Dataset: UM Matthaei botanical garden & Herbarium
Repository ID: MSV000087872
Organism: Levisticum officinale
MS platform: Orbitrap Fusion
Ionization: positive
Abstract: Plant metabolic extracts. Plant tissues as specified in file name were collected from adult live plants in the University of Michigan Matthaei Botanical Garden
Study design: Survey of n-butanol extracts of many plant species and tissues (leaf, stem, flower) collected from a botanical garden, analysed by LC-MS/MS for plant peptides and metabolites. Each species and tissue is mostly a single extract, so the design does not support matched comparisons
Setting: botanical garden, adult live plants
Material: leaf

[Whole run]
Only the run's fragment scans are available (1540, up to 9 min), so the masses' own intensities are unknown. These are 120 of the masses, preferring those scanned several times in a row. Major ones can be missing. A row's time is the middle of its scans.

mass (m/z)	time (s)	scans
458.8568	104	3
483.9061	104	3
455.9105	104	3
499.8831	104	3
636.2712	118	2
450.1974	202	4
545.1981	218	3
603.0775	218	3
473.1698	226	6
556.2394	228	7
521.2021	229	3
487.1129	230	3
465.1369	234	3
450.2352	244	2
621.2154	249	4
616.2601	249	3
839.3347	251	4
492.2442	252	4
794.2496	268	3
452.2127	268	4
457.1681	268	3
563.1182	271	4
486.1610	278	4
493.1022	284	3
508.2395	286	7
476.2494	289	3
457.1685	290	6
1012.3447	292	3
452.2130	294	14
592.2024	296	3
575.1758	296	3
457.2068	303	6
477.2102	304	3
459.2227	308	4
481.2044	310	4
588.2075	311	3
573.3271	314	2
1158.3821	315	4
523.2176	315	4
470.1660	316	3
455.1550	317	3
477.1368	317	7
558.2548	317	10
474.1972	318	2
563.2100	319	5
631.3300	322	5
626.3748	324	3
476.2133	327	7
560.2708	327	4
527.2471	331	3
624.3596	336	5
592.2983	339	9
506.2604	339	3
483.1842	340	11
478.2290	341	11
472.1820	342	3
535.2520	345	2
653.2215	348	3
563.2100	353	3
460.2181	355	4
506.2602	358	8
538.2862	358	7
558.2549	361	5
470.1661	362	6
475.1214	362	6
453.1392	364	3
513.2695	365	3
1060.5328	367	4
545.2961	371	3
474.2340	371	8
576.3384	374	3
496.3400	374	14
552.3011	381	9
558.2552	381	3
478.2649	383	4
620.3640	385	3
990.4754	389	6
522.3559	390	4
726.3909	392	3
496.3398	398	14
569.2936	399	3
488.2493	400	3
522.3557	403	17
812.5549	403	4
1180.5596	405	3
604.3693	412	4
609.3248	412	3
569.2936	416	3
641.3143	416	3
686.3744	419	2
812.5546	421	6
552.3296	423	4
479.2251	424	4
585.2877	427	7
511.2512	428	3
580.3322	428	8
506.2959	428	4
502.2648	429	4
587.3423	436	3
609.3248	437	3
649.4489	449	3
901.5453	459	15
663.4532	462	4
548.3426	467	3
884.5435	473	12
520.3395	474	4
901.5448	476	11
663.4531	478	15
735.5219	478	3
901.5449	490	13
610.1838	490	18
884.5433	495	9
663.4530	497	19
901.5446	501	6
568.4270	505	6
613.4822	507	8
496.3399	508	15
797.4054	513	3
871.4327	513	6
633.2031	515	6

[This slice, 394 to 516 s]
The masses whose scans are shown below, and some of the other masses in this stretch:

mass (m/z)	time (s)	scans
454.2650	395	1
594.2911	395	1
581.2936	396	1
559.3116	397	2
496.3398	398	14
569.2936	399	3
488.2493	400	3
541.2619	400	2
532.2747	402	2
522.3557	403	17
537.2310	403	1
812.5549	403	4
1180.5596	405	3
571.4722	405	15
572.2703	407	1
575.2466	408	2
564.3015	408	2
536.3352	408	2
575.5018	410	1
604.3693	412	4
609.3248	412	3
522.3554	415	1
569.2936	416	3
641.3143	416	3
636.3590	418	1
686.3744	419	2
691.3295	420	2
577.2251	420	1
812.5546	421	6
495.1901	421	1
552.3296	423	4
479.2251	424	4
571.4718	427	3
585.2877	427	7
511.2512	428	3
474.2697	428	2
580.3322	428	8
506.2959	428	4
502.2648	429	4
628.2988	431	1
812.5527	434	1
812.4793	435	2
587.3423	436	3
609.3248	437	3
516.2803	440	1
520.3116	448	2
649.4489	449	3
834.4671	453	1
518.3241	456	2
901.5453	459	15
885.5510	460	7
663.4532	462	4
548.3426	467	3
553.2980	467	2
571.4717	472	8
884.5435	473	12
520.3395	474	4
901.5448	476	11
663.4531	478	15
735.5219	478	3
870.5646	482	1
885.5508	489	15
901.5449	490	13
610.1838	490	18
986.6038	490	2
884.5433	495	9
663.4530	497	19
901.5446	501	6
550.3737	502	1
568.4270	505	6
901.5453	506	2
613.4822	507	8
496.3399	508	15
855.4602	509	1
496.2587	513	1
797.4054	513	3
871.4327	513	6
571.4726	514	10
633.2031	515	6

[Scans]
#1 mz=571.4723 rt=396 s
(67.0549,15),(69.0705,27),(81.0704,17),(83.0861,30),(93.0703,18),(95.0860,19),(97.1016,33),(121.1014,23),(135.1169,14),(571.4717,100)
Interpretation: Tentative composition C37H63O4+.
Peaks:
  67.0549 C5H7+
  69.0705 C5H9+
  81.0704 C6H9+
  83.0861 C6H11+
  93.0703 C7H9+
  95.0860 C7H11+
  97.1016 C7H13+
  121.1014 C9H13+
  135.1169 C10H15+
  571.4717 precursor

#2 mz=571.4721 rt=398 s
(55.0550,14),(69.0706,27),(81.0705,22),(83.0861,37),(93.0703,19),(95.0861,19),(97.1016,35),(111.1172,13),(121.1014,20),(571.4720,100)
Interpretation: Tentative composition C37H63O4+.
Peaks:
  55.0550 C4H7+
  69.0706 C5H9+
  81.0705 C6H9+
  83.0861 C6H11+
  93.0703 C7H9+
  95.0861 C7H11+
  97.1016 C7H13+
  111.1172 C8H15+
  121.1014 C9H13+
  571.4720 precursor

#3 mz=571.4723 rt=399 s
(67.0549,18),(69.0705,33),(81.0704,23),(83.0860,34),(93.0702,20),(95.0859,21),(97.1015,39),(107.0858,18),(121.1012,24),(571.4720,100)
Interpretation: Tentative composition C37H63O4+.
Peaks:
  67.0549 C5H7+
  69.0705 C5H9+
  81.0704 C6H9+
  83.0860 C6H11+
  93.0702 C7H9+
  95.0859 C7H11+
  97.1015 C7H13+
  107.0858 C8H11+
  121.1012 C9H13+
  571.4720 precursor

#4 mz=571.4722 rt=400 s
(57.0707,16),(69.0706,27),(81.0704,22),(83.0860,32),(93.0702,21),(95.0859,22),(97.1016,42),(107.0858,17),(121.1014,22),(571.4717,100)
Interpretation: Tentative composition C37H63O4+.
Peaks:
  57.0707 C4H9+
  69.0706 C5H9+
  81.0704 C6H9+
  83.0860 C6H11+
  93.0702 C7H9+
  95.0859 C7H11+
  97.1016 C7H13+
  107.0858 C8H11+
  121.1014 C9H13+
  571.4717 precursor

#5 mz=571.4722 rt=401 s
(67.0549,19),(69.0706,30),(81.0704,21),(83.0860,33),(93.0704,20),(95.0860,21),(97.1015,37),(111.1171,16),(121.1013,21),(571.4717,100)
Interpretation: Tentative composition C37H63O4+.
Peaks:
  67.0549 C5H7+
  69.0706 C5H9+
  81.0704 C6H9+
  83.0860 C6H11+
  93.0704 C7H9+
  95.0860 C7H11+
  97.1015 C7H13+
  111.1171 C8H15+
  121.1013 C9H13+
  571.4717 precursor

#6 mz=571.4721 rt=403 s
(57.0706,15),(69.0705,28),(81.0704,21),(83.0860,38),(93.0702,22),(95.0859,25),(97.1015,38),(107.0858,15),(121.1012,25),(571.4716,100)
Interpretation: Tentative composition C37H63O4+.
Peaks:
  57.0706 C4H9+
  69.0705 C5H9+
  81.0704 C6H9+
  83.0860 C6H11+
  93.0702 C7H9+
  95.0859 C7H11+
  97.1015 C7H13+
  107.0858 C8H11+
  121.1012 C9H13+
  571.4716 precursor

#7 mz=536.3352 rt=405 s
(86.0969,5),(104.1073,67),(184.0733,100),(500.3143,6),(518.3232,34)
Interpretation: Tentatively the lipid LPC 18:2;O (C26H50NO8P, [M+H]+).
Peaks:
  86.0969 C5H12N+
  104.1073 C5H14NO+
  184.0733 C5H15NO4P+
  500.3143 C26H47NO6P+ (2 H2O lost)
  518.3232 C26H49NO7P+ (H2O lost)

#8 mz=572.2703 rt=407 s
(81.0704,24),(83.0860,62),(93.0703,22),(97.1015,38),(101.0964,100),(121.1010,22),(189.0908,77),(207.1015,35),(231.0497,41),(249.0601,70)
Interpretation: Tentative composition C27H42NO12+.
Peaks:
  81.0704 C6H9+
  83.0860 C6H11+
  93.0703 C7H9+
  97.1015 C7H13+
  101.0964 C6H13O+
  121.1010 C9H13+
  189.0908 C12H13O2+
  207.1015 C12H15O3+
  231.0497 C9H11O7+
  249.0601 C9H13O8+

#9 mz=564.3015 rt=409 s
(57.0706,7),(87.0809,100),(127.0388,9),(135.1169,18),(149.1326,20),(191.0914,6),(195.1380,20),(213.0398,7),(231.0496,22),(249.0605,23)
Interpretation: Ion C26H46NO12+, likely [M+NH4]+ of C26H42O12; structure open.
Peaks:
  57.0706 C4H9+
  87.0809 C5H11O+
  127.0388 C6H7O3+
  135.1169 C10H15+
  149.1326 C11H17+
  191.0914 C8H15O5+
  195.1380 C12H19O2+
  213.0398 C9H9O6+
  231.0496 C9H11O7+
  249.0605 C9H13O8+

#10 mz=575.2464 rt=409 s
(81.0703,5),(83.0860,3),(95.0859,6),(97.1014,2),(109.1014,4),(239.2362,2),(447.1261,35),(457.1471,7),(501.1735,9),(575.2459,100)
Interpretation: Ion C28H40NaO11+, likely [M+Na]+ of C28H40O11; structure open.
Peaks:
  81.0703 C6H9+
  83.0860 C6H11+
  95.0859 C7H11+
  97.1014 C7H13+
  109.1014 C8H13+
  447.1261 C20H24NaO10+
  457.1471 C22H26NaO9+
  501.1735 C24H30NaO10+ (C4H10O lost)
  575.2459 precursor

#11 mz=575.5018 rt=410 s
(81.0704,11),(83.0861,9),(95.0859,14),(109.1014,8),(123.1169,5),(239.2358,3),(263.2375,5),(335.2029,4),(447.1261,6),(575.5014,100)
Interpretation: Tentative composition C37H67O4+. This spectrum alone may not be enough to confirm it.
Peaks:
  81.0704 C6H9+
  83.0861 C6H11+
  95.0859 C7H11+
  109.1014 C8H13+
  123.1169 C9H15+
  263.2375 C18H31O+
  575.5014 precursor

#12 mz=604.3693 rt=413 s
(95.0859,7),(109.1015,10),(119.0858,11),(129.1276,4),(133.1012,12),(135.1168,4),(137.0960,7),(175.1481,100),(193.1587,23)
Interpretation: Ion C30H54NO11+, likely [M+NH4]+ of C30H50O11; structure open.
Peaks:
  95.0859 C7H11+
  109.1015 C8H13+
  119.0858 C9H11+
  129.1276 C8H17O+
  133.1012 C10H13+
  135.1168 C10H15+
  137.0960 C9H13O+
  175.1481 C13H19+
  193.1587 C13H21O+

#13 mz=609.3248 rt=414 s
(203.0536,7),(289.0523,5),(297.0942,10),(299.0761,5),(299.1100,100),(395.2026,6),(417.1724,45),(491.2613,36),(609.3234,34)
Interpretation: Appears at about the same time as scan 12, and the two masses fit one molecule, C30H50O11, as [M+NH4]+ there and [M+Na]+ here. The ion is then C30H50NaO11+.
Peaks:
  203.0536 C6H12NaO6+
  289.0523 C9H14NaO9+
  297.0942 C12H18NaO7+
  299.0761 C13H15O8+
  299.1100 C12H20NaO7+
  417.1724 C17H30NaO10+
  491.2613 C25H40NaO8+
  609.3234 precursor

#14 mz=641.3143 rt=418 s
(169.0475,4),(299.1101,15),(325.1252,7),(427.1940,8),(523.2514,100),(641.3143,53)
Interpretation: Ion C30H50NaO13+, likely [M+Na]+ of C30H50O13; structure open.
Peaks:
  169.0475 C6H10NaO4+
  299.1101 C12H20NaO7+
  325.1252 C14H22NaO7+
  427.1940 C19H32NaO9+
  523.2514 C25H40NaO10+
  641.3143 precursor

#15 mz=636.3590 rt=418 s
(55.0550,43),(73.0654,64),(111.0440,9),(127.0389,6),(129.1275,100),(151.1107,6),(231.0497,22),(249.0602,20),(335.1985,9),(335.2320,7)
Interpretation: Elutes with scan 14, and together they fit one molecule, C30H50O13, as [M+Na]+ there and [M+NH4]+ here. That would make the ion C30H54NO13+.
Peaks:
  55.0550 C4H7+
  73.0654 C4H9O+
  111.0440 C6H7O2+
  127.0389 C6H7O3+
  129.1275 C8H17O+
  231.0497 C9H11O7+
  249.0602 C9H13O8+

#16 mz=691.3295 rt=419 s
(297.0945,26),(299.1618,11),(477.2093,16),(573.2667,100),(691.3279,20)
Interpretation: Tentative composition C34H52NaO13+.
Peaks:
  297.0945 C12H18NaO7+
  299.1618 C17H24NaO3+
  477.2093 C23H34NaO9+
  573.2667 C29H42NaO10+
  691.3279 precursor

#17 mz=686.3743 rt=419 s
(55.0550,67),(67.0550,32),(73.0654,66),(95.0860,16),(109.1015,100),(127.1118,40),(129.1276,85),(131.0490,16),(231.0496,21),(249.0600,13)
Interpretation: Ion C34H56NO13+, likely [M+NH4]+ of C34H52O13; structure open.
Peaks:
  55.0550 C4H7+
  67.0550 C5H7+
  73.0654 C4H9O+
  95.0860 C7H11+
  109.1015 C8H13+
  127.1118 C8H15O+
  129.1276 C8H17O+
  131.0490 C9H7O+
  231.0496 C9H11O7+
  249.0600 C9H13O8+

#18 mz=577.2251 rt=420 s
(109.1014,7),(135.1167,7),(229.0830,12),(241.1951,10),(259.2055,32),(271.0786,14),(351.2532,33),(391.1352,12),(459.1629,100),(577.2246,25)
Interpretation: Tentative composition C27H38NaO12+. Another ion of the same compound would help confirm this.
Peaks:
  109.1014 C8H13+
  135.1167 C10H15+
  229.0830 C12H14NaO3+
  241.1951 C18H25+
  259.2055 C18H27O+
  271.0786 C10H16NaO7+
  351.2532 C21H35O4+
  459.1629 C22H28NaO9+
  577.2246 precursor

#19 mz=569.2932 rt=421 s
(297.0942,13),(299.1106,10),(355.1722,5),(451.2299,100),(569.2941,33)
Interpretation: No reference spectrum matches. Tentative formulas, best first: C33H45O6S+, score 0.31.

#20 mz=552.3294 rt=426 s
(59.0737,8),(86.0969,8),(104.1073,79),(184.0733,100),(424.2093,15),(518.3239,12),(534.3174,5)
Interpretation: Tentatively the lipid LPC 18:2;O2 (C26H50NO9P, [M+H]+).
Peaks:
  86.0969 C5H12N+
  104.1073 C5H14NO+
  184.0733 C5H15NO4P+
  424.2093 C18H35NO8P+

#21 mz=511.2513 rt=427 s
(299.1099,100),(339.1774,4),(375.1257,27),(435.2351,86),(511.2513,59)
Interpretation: Ion C24H40NaO10+, likely [M+Na]+ of C24H40O10; structure open.
Peaks:
  299.1099 C12H20NaO7+
  339.1774 C16H28NaO6+
  375.1257 C14H24NaO10+
  435.2351 C22H36NaO7+ (C2H4O3 lost)
  511.2513 precursor

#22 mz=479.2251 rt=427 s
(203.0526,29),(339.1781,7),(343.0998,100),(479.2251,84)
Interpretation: Ion C23H36NaO9+, likely [M+Na]+ of C23H36O9; structure open.
Peaks:
  203.0526 C6H12NaO6+
  339.1781 C16H28NaO6+
  343.0998 C13H20NaO9+
  479.2251 precursor

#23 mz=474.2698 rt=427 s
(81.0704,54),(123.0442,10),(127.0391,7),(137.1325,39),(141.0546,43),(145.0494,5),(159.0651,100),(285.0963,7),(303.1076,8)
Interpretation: Comes out with scan 22, and together they fit one molecule, C23H36O9, as [M+Na]+ there and [M+NH4]+ here. So this ion is probably C23H40NO9+.
Peaks:
  81.0704 C6H9+
  123.0442 C7H7O2+
  127.0391 C6H7O3+
  137.1325 C10H17+
  141.0546 C7H9O3+
  145.0494 C6H9O4+
  159.0651 C7H11O4+
  285.0963 C13H17O7+
  303.1076 C13H19O8+

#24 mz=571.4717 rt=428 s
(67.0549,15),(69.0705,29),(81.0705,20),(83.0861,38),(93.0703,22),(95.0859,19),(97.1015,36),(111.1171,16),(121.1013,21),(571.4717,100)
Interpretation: Tentative composition C37H63O4+.
Peaks:
  67.0549 C5H7+
  69.0705 C5H9+
  81.0705 C6H9+
  83.0861 C6H11+
  93.0703 C7H9+
  95.0859 C7H11+
  97.1015 C7H13+
  111.1171 C8H15+
  121.1013 C9H13+
  571.4717 precursor

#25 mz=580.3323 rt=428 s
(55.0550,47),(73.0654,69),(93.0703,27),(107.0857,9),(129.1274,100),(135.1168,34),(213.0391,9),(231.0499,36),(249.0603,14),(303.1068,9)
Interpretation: Ion C27H50NO12+, likely [M+NH4]+ of C27H46O12; structure open.
Peaks:
  55.0550 C4H7+
  73.0654 C4H9O+
  93.0703 C7H9+
  107.0857 C8H11+
  129.1274 C8H17O+
  135.1168 C10H15+
  213.0391 C9H9O6+
  231.0499 C9H11O7+
  249.0603 C9H13O8+
  303.1068 C13H19O8+

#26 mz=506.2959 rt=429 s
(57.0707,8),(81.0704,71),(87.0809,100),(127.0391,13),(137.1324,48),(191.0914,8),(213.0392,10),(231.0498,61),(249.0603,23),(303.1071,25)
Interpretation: Appears at about the same time as scan 21, and the two masses fit one molecule, C24H40O10, as [M+Na]+ there and [M+NH4]+ here. That would make the ion C24H44NO10+.
Peaks:
  57.0707 C4H9+
  81.0704 C6H9+
  87.0809 C5H11O+
  127.0391 C6H7O3+
  137.1324 C10H17+
  191.0914 C8H15O5+
  213.0392 C9H9O6+
  231.0498 C9H11O7+
  249.0603 C9H13O8+
  303.1071 C13H19O8+

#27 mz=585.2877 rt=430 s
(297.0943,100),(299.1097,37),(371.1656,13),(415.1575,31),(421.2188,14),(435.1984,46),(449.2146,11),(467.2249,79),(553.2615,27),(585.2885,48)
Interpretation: Appears at about the same time as scan 25, and together they fit one molecule, C27H46O12, as [M+NH4]+ there and [M+Na]+ here. That would make the ion C27H46NaO12+.
Peaks:
  297.0943 C12H18NaO7+
  299.1097 C12H20NaO7+
  415.1575 C17H28NaO10+
  421.2188 C21H34NaO7+
  435.1984 C21H32NaO8+
  449.2146 C22H34NaO8+
  467.2249 C22H36NaO9+
  553.2615 C26H42NaO11+ (CH4O lost)
  585.2885 precursor

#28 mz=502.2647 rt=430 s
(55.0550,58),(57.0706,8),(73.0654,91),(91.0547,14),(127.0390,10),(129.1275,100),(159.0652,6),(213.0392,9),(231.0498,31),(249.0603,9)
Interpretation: Ion C24H40NO10+, likely [M+NH4]+ of C24H36O10; structure open.
Peaks:
  55.0550 C4H7+
  57.0706 C4H9+
  73.0654 C4H9O+
  91.0547 C7H7+
  127.0390 C6H7O3+
  129.1275 C8H17O+
  159.0652 C7H11O4+
  213.0392 C9H9O6+
  231.0498 C9H11O7+
  249.0603 C9H13O8+

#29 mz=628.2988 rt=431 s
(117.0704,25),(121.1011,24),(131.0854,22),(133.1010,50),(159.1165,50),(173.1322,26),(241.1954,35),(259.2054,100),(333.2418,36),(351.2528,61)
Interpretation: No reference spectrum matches. Tentative formulas, best first: C30H46NO13+, score 0.20. Low-mass fragments fit 173.1322 C13H17+, 159.1165 C12H15+, 133.1010 C10H13+, 131.0854 C10H11+, 121.1011 C9H13+, 117.0704 C9H9+.

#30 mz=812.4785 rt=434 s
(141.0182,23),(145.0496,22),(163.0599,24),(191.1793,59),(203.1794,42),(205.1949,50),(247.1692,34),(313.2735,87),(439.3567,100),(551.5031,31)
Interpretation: Ion C42H70NO14+, likely [M+NH4]+ of C42H66O14; structure open.
Candidates for C42H66O14 [M+NH4]+, with the chance of each:
  Calendulaglycoside E, CC1(C)CCC2(C(=O)O)CCC3(C)C(=CCC4C5(C)CCC(OC6OC(C(=O)O)C(OC7OC(CO)C(O)C(O)C7O)C(O)C6O)C(C)(C)C5CCC43C)C2C1: 0.07
  CC1(C)CCC2(C(=O)O)CCC3(C)C(=CCC4C5(C)CCC(OC6OC(CO)C(O)C(O)C6OC6OC(C(=O)O)C(O)C(O)C6O)C(C)(C)C5CCC43C)C2C1: 0.04
  not listed: 0.89
Peaks:
  141.0182 C6H5O4+
  145.0496 C6H9O4+
  163.0599 C6H11O5+
  191.1793 C14H23+
  203.1794 C15H23+
  205.1949 C15H25+
  247.1692 C16H23O2+
  313.2735 C19H37O3+
  439.3567 C30H47O2+

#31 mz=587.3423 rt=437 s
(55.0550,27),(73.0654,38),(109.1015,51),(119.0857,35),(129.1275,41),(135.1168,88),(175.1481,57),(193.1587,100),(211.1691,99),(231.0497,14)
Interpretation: Ion formula C30H51O11+; adduct and structure open.
Peaks:
  55.0550 C4H7+
  73.0654 C4H9O+
  109.1015 C8H13+
  119.0857 C9H11+
  129.1275 C8H17O+
  135.1168 C10H15+
  175.1481 C13H19+
  193.1587 C13H21O+
  211.1691 C13H23O2+
  231.0497 C9H11O7+

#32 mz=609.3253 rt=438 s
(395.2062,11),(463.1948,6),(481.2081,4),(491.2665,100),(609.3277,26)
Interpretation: Ion formula C30H50NaO11+; adduct and structure open. Another ion of the same compound would help confirm this.
Peaks:
  395.2062 C21H31O7+
  463.1948 C22H32NaO9+
  491.2665 C27H39O8+
  609.3277 precursor

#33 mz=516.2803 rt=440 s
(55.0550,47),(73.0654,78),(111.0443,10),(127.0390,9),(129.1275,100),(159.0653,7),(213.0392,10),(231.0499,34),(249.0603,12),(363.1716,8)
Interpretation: Tentative composition C25H42NO10+.
Peaks:
  55.0550 C4H7+
  73.0654 C4H9O+
  111.0443 C6H7O2+
  127.0390 C6H7O3+
  129.1275 C8H17O+
  159.0653 C7H11O4+
  213.0392 C9H9O6+
  231.0499 C9H11O7+
  249.0603 C9H13O8+

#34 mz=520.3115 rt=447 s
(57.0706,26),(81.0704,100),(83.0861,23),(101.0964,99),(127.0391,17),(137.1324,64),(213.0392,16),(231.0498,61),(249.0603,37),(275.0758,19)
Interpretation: Ion C25H46NO10+, likely [M+NH4]+ of C25H42O10; structure open.
Peaks:
  57.0706 C4H9+
  81.0704 C6H9+
  83.0861 C6H11+
  101.0964 C6H13O+
  127.0391 C6H7O3+
  137.1324 C10H17+
  213.0392 C9H9O6+
  231.0498 C9H11O7+
  249.0603 C9H13O8+
  275.0758 C11H15O8+

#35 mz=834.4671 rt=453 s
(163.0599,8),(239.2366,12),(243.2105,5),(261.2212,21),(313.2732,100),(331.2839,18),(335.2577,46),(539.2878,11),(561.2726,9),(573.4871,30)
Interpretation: Tentative composition C37H72NO19+. A better scan would help confirm this.
Peaks:
  163.0599 C6H11O5+
  239.2366 C16H31O+
  243.2105 C18H27+
  261.2212 C18H29O+
  313.2732 C19H37O3+
  331.2839 C19H39O4+
  335.2577 C21H35O3+

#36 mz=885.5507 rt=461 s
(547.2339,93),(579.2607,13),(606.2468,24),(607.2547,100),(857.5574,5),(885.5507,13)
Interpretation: Tentatively Pheophytin-b, C=Cc1c(C)c2cc3nc(c4c5[nH]c(cc6nc(cc1[nH]2)C(C=O)=C6CC)c(C)c5C(=O)C4C(=O)OC)C(CCC(=O)OCC=C(C)CCCC(C)CCCC(C)CCCC(C)C)C3C or a related isomer (C55H72N4O6, [M+H]+).
Peaks:
  547.2339 C33H31N4O4+
  579.2607 C34H35N4O5+
  606.2468 C35H34N4O6+•
  607.2547 C35H35N4O6+
  857.5574 C54H73N4O5+ (CO lost)
  885.5507 precursor

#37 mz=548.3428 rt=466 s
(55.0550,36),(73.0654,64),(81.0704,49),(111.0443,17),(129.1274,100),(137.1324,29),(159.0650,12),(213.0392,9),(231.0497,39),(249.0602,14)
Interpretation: Ion C27H50NO10+, likely [M+NH4]+ of C27H46O10; structure open.
Peaks:
  55.0550 C4H7+
  73.0654 C4H9O+
  81.0704 C6H9+
  111.0443 C6H7O2+
  129.1274 C8H17O+
  137.1324 C10H17+
  159.0650 C7H11O4+
  213.0392 C9H9O6+
  231.0497 C9H11O7+
  249.0602 C9H13O8+

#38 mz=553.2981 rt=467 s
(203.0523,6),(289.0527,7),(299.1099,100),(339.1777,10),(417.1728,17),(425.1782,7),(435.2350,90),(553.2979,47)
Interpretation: Appears at about the same time as scan 37, and the two masses fit one molecule, C27H46O10, as [M+NH4]+ there and [M+Na]+ here. So this ion is probably C27H46NaO10+.
Peaks:
  203.0523 C6H12NaO6+
  289.0527 C9H14NaO9+
  299.1099 C12H20NaO7+
  339.1777 C16H28NaO6+
  417.1728 C17H30NaO10+
  425.1782 C19H30NaO9+
  435.2350 C22H36NaO7+
  553.2979 precursor

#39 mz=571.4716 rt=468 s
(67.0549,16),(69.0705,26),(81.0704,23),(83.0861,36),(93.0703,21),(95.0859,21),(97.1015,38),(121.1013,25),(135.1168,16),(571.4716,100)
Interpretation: Tentative composition C37H63O4+.
Peaks:
  67.0549 C5H7+
  69.0705 C5H9+
  81.0704 C6H9+
  83.0861 C6H11+
  93.0703 C7H9+
  95.0859 C7H11+
  97.1015 C7H13+
  121.1013 C9H13+
  135.1168 C10H15+
  571.4716 precursor

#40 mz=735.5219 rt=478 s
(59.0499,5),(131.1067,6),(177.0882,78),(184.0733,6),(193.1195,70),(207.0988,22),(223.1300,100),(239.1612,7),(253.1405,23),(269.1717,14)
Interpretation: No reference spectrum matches. Tentative formulas, best first: C37H76NaO12+, score 0.25. Low-mass fragments fit 131.1067 C7H15O2+.

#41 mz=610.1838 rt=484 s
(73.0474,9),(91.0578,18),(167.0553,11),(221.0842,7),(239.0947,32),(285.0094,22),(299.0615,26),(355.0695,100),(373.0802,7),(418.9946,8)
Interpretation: Reads as siloxane background ion.

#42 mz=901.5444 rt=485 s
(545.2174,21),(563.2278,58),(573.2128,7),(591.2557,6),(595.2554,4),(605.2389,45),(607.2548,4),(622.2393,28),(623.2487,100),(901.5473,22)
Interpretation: Tentative composition C55H73N4O7+.
Candidates for C55H72N4O7 [M+H]+, with the chance of each:
  C=CC1=C(C)C2=NC1=CC1=NC(=C(CC)C1=CO)C=c1[nH]c3c(c1C)C(=O)C(O)(C(=O)OC)C=3C1=NC(=C2)C(C)C1CCC(=O)OCC=C(C)CCCC(C)CCCC(C)CCCC(C)C: 0.50
  not listed: 0.50
Peaks:
  545.2174 C33H29N4O4+
  563.2278 C33H31N4O5+
  573.2128 C34H29N4O5+
  595.2554 C34H35N4O6+
  605.2389 C35H33N4O6+
  607.2548 C35H35N4O6+
  623.2487 C35H35N4O7+
  901.5473 precursor

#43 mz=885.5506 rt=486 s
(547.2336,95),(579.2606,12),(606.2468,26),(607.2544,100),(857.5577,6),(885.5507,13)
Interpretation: Tentatively Pheophytin-b, C=Cc1c(C)c2cc3nc(c4c5[nH]c(cc6nc(cc1[nH]2)C(C=O)=C6CC)c(C)c5C(=O)C4C(=O)OC)C(CCC(=O)OCC=C(C)CCCC(C)CCCC(C)CCCC(C)C)C3C or a related isomer (C55H72N4O6, [M+H]+).
Peaks:
  547.2336 C33H31N4O4+
  579.2606 C34H35N4O5+
  606.2468 C35H34N4O6+•
  607.2544 C35H35N4O6+
  857.5577 C54H73N4O5+ (CO lost)
  885.5507 precursor

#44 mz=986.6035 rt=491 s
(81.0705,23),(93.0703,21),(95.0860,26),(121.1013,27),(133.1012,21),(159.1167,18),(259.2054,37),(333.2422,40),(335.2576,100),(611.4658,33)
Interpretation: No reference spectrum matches. Formula: undetermined. Low-mass fragments fit 159.1167 C12H15+, 133.1012 C10H13+, 121.1013 C9H13+, 95.0860 C7H11+, 93.0703 C7H9+, 81.0705 C6H9+.

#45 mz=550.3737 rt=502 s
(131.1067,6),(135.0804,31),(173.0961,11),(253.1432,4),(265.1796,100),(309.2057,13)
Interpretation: Tentatively CCCCOCCOCC(O)COc1ccc(C(C)(C)c2ccc(OCC(O)COCCCC)cc2)cc1 (C31H48O7, [M+NH4]+).
Candidates for C31H48O7 [M+NH4]+, with the chance of each:
  CCCCOCCOCC(O)COc1ccc(C(C)(C)c2ccc(OCC(O)COCCCC)cc2)cc1: 0.65
  CC(C)COCCOCC(O)COc1ccc(C(C)(C)c2ccc(OCC(O)COCC(C)C)cc2)cc1 (in silico): 0.03
  not listed: 0.32
Peaks:
  131.1067 C7H15O2+
  135.0804 C9H11O+
  173.0961 C12H13O+
  253.1432 C14H21O4+
  265.1796 C16H25O3+
  309.2057 C18H29O4+

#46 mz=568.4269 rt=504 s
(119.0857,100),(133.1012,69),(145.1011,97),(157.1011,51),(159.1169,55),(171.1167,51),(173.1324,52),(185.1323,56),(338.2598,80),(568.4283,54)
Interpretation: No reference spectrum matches. Tentative formulas, best first: C38H54N3O+, score 0.11. Low-mass fragments fit 173.1324 C13H17+, 171.1167 C13H15+, 159.1169 C12H15+, 157.1011 C12H13+, 145.1011 C11H13+, 133.1012 C10H13+, 119.0857 C9H11+.

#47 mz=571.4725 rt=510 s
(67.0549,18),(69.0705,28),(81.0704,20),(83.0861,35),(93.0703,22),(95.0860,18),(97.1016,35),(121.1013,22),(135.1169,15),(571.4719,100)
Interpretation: Tentative composition C37H63O4+.
Peaks:
  67.0549 C5H7+
  69.0705 C5H9+
  81.0704 C6H9+
  83.0861 C6H11+
  93.0703 C7H9+
  95.0860 C7H11+
  97.1016 C7H13+
  121.1013 C9H13+
  135.1169 C10H15+
  571.4719 precursor

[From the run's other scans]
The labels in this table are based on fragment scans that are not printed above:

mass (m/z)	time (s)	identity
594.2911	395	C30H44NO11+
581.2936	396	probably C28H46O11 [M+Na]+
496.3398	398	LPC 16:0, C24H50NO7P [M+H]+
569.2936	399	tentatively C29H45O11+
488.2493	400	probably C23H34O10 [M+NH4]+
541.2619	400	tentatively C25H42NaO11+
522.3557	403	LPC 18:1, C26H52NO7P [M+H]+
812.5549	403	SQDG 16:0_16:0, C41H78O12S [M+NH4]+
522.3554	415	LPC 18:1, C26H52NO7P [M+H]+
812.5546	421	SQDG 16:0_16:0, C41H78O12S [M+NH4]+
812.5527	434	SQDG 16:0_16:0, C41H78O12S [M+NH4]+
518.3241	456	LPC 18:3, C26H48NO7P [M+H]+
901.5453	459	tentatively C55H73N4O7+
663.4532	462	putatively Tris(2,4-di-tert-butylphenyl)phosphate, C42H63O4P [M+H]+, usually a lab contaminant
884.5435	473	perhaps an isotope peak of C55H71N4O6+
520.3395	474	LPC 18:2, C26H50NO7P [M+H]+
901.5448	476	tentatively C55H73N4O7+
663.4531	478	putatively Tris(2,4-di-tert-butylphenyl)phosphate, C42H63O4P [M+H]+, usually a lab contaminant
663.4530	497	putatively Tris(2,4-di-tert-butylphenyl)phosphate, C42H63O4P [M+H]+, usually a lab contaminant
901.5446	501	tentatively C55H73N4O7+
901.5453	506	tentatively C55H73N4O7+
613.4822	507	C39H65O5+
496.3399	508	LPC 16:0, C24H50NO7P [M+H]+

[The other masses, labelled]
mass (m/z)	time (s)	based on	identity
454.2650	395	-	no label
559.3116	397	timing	probably [M+H]+ of the molecule that gives 581.2936 (C28H46O11)
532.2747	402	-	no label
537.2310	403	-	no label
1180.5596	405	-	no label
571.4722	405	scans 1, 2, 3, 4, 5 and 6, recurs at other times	tentatively C37H63O4+ (perhaps background, or a peak's tail)
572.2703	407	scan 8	tentatively C27H42NO12+
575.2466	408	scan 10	probably C28H40O11 [M+Na]+
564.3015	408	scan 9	probably C26H42O12 [M+NH4]+
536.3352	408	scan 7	tentatively LPC 18:2;O, C26H50NO8P [M+H]+
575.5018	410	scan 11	tentatively C37H67O4+
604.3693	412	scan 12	probably C30H50O11 [M+NH4]+
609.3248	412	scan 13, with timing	probably [M+Na]+ of the molecule that gives 604.3693 (C30H50O11)
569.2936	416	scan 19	no label
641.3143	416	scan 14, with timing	probably [M+Na]+ of the molecule that gives 636.3590 (C30H50O13)
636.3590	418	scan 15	probably C30H50O13 [M+NH4]+
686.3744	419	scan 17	probably C34H52O13 [M+NH4]+
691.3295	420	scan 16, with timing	probably [M+Na]+ of the molecule that gives 686.3744 (C34H52O13)
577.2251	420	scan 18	tentatively C27H38NaO12+
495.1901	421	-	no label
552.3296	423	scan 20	tentatively LPC 18:2;O2, C26H50NO9P [M+H]+
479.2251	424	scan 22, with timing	probably [M+Na]+ of the molecule that gives 474.2697 (C23H36O9)
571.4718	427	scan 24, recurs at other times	tentatively C37H63O4+ (perhaps background, or a peak's tail)
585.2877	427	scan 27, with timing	probably [M+Na]+ of the molecule that gives 580.3322 (C27H46O12)
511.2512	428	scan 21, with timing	probably [M+Na]+ of the molecule that gives 506.2959 (C24H40O10)
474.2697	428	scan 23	probably C23H36O9 [M+NH4]+
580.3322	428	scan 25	probably C27H46O12 [M+NH4]+
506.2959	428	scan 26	probably C24H40O10 [M+NH4]+
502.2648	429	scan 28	probably C24H36O10 [M+NH4]+
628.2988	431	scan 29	no label
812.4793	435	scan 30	probably C42H66O14 [M+NH4]+
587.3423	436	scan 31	C30H51O11+
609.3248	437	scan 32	probably C30H50NaO11+
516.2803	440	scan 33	tentatively C25H42NO10+
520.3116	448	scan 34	probably C25H42O10 [M+NH4]+
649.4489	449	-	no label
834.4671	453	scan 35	tentatively C37H72NO19+
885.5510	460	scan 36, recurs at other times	tentatively Pheophytin-b or an isomer, C55H72N4O6 [M+H]+ (perhaps background, or a peak's tail)
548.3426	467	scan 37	probably C27H46O10 [M+NH4]+
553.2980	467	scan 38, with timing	probably [M+Na]+ of the molecule that gives 548.3426 (C27H46O10)
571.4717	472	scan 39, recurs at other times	tentatively C37H63O4+ (perhaps background, or a peak's tail)
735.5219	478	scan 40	no label
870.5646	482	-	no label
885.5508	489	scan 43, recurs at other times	tentatively Pheophytin-b or an isomer, C55H72N4O6 [M+H]+ (perhaps background, or a peak's tail)
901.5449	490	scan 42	tentatively C55H73N4O7+
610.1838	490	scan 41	probably a siloxane background ion
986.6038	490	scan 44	no label
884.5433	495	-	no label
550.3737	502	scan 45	tentatively CCCCOCCOCC(O)COc1ccc(C(C)(C)c2ccc(OCC(O)COCCCC)cc2)cc1, C31H48O7 [M+NH4]+, usually a lab contaminant
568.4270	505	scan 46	no label
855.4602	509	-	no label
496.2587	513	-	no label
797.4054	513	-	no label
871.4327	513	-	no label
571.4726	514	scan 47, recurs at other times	tentatively C37H63O4+ (perhaps background, or a peak's tail)
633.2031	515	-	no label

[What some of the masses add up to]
- At 396 s, 2 masses probably come from one molecule, C28H46O11: 581.2936 [M+Na]+ and 559.3116 [M+H]+.
- At 412 s, 2 masses probably come from one molecule, C30H50O11: 604.3693 [M+NH4]+ and 609.3248 [M+Na]+.
- At 418 s, 2 masses probably come from one molecule, C30H50O13: 636.3590 [M+NH4]+ and 641.3143 [M+Na]+.
- At 419 s, 2 masses probably come from one molecule, C34H52O13: 686.3744 [M+NH4]+ and 691.3295 [M+Na]+.
- At 428 s, 2 masses probably come from one molecule, C23H36O9: 474.2697 [M+NH4]+ and 479.2251 [M+Na]+.
- At 428 s, 2 masses probably come from one molecule, C27H46O12: 580.3322 [M+NH4]+ and 585.2877 [M+Na]+.
- At 428 s, 2 masses probably come from one molecule, C24H40O10: 506.2959 [M+NH4]+ and 511.2512 [M+Na]+.
- At 467 s, 2 masses probably come from one molecule, C27H46O10: 548.3426 [M+NH4]+ and 553.2980 [M+Na]+.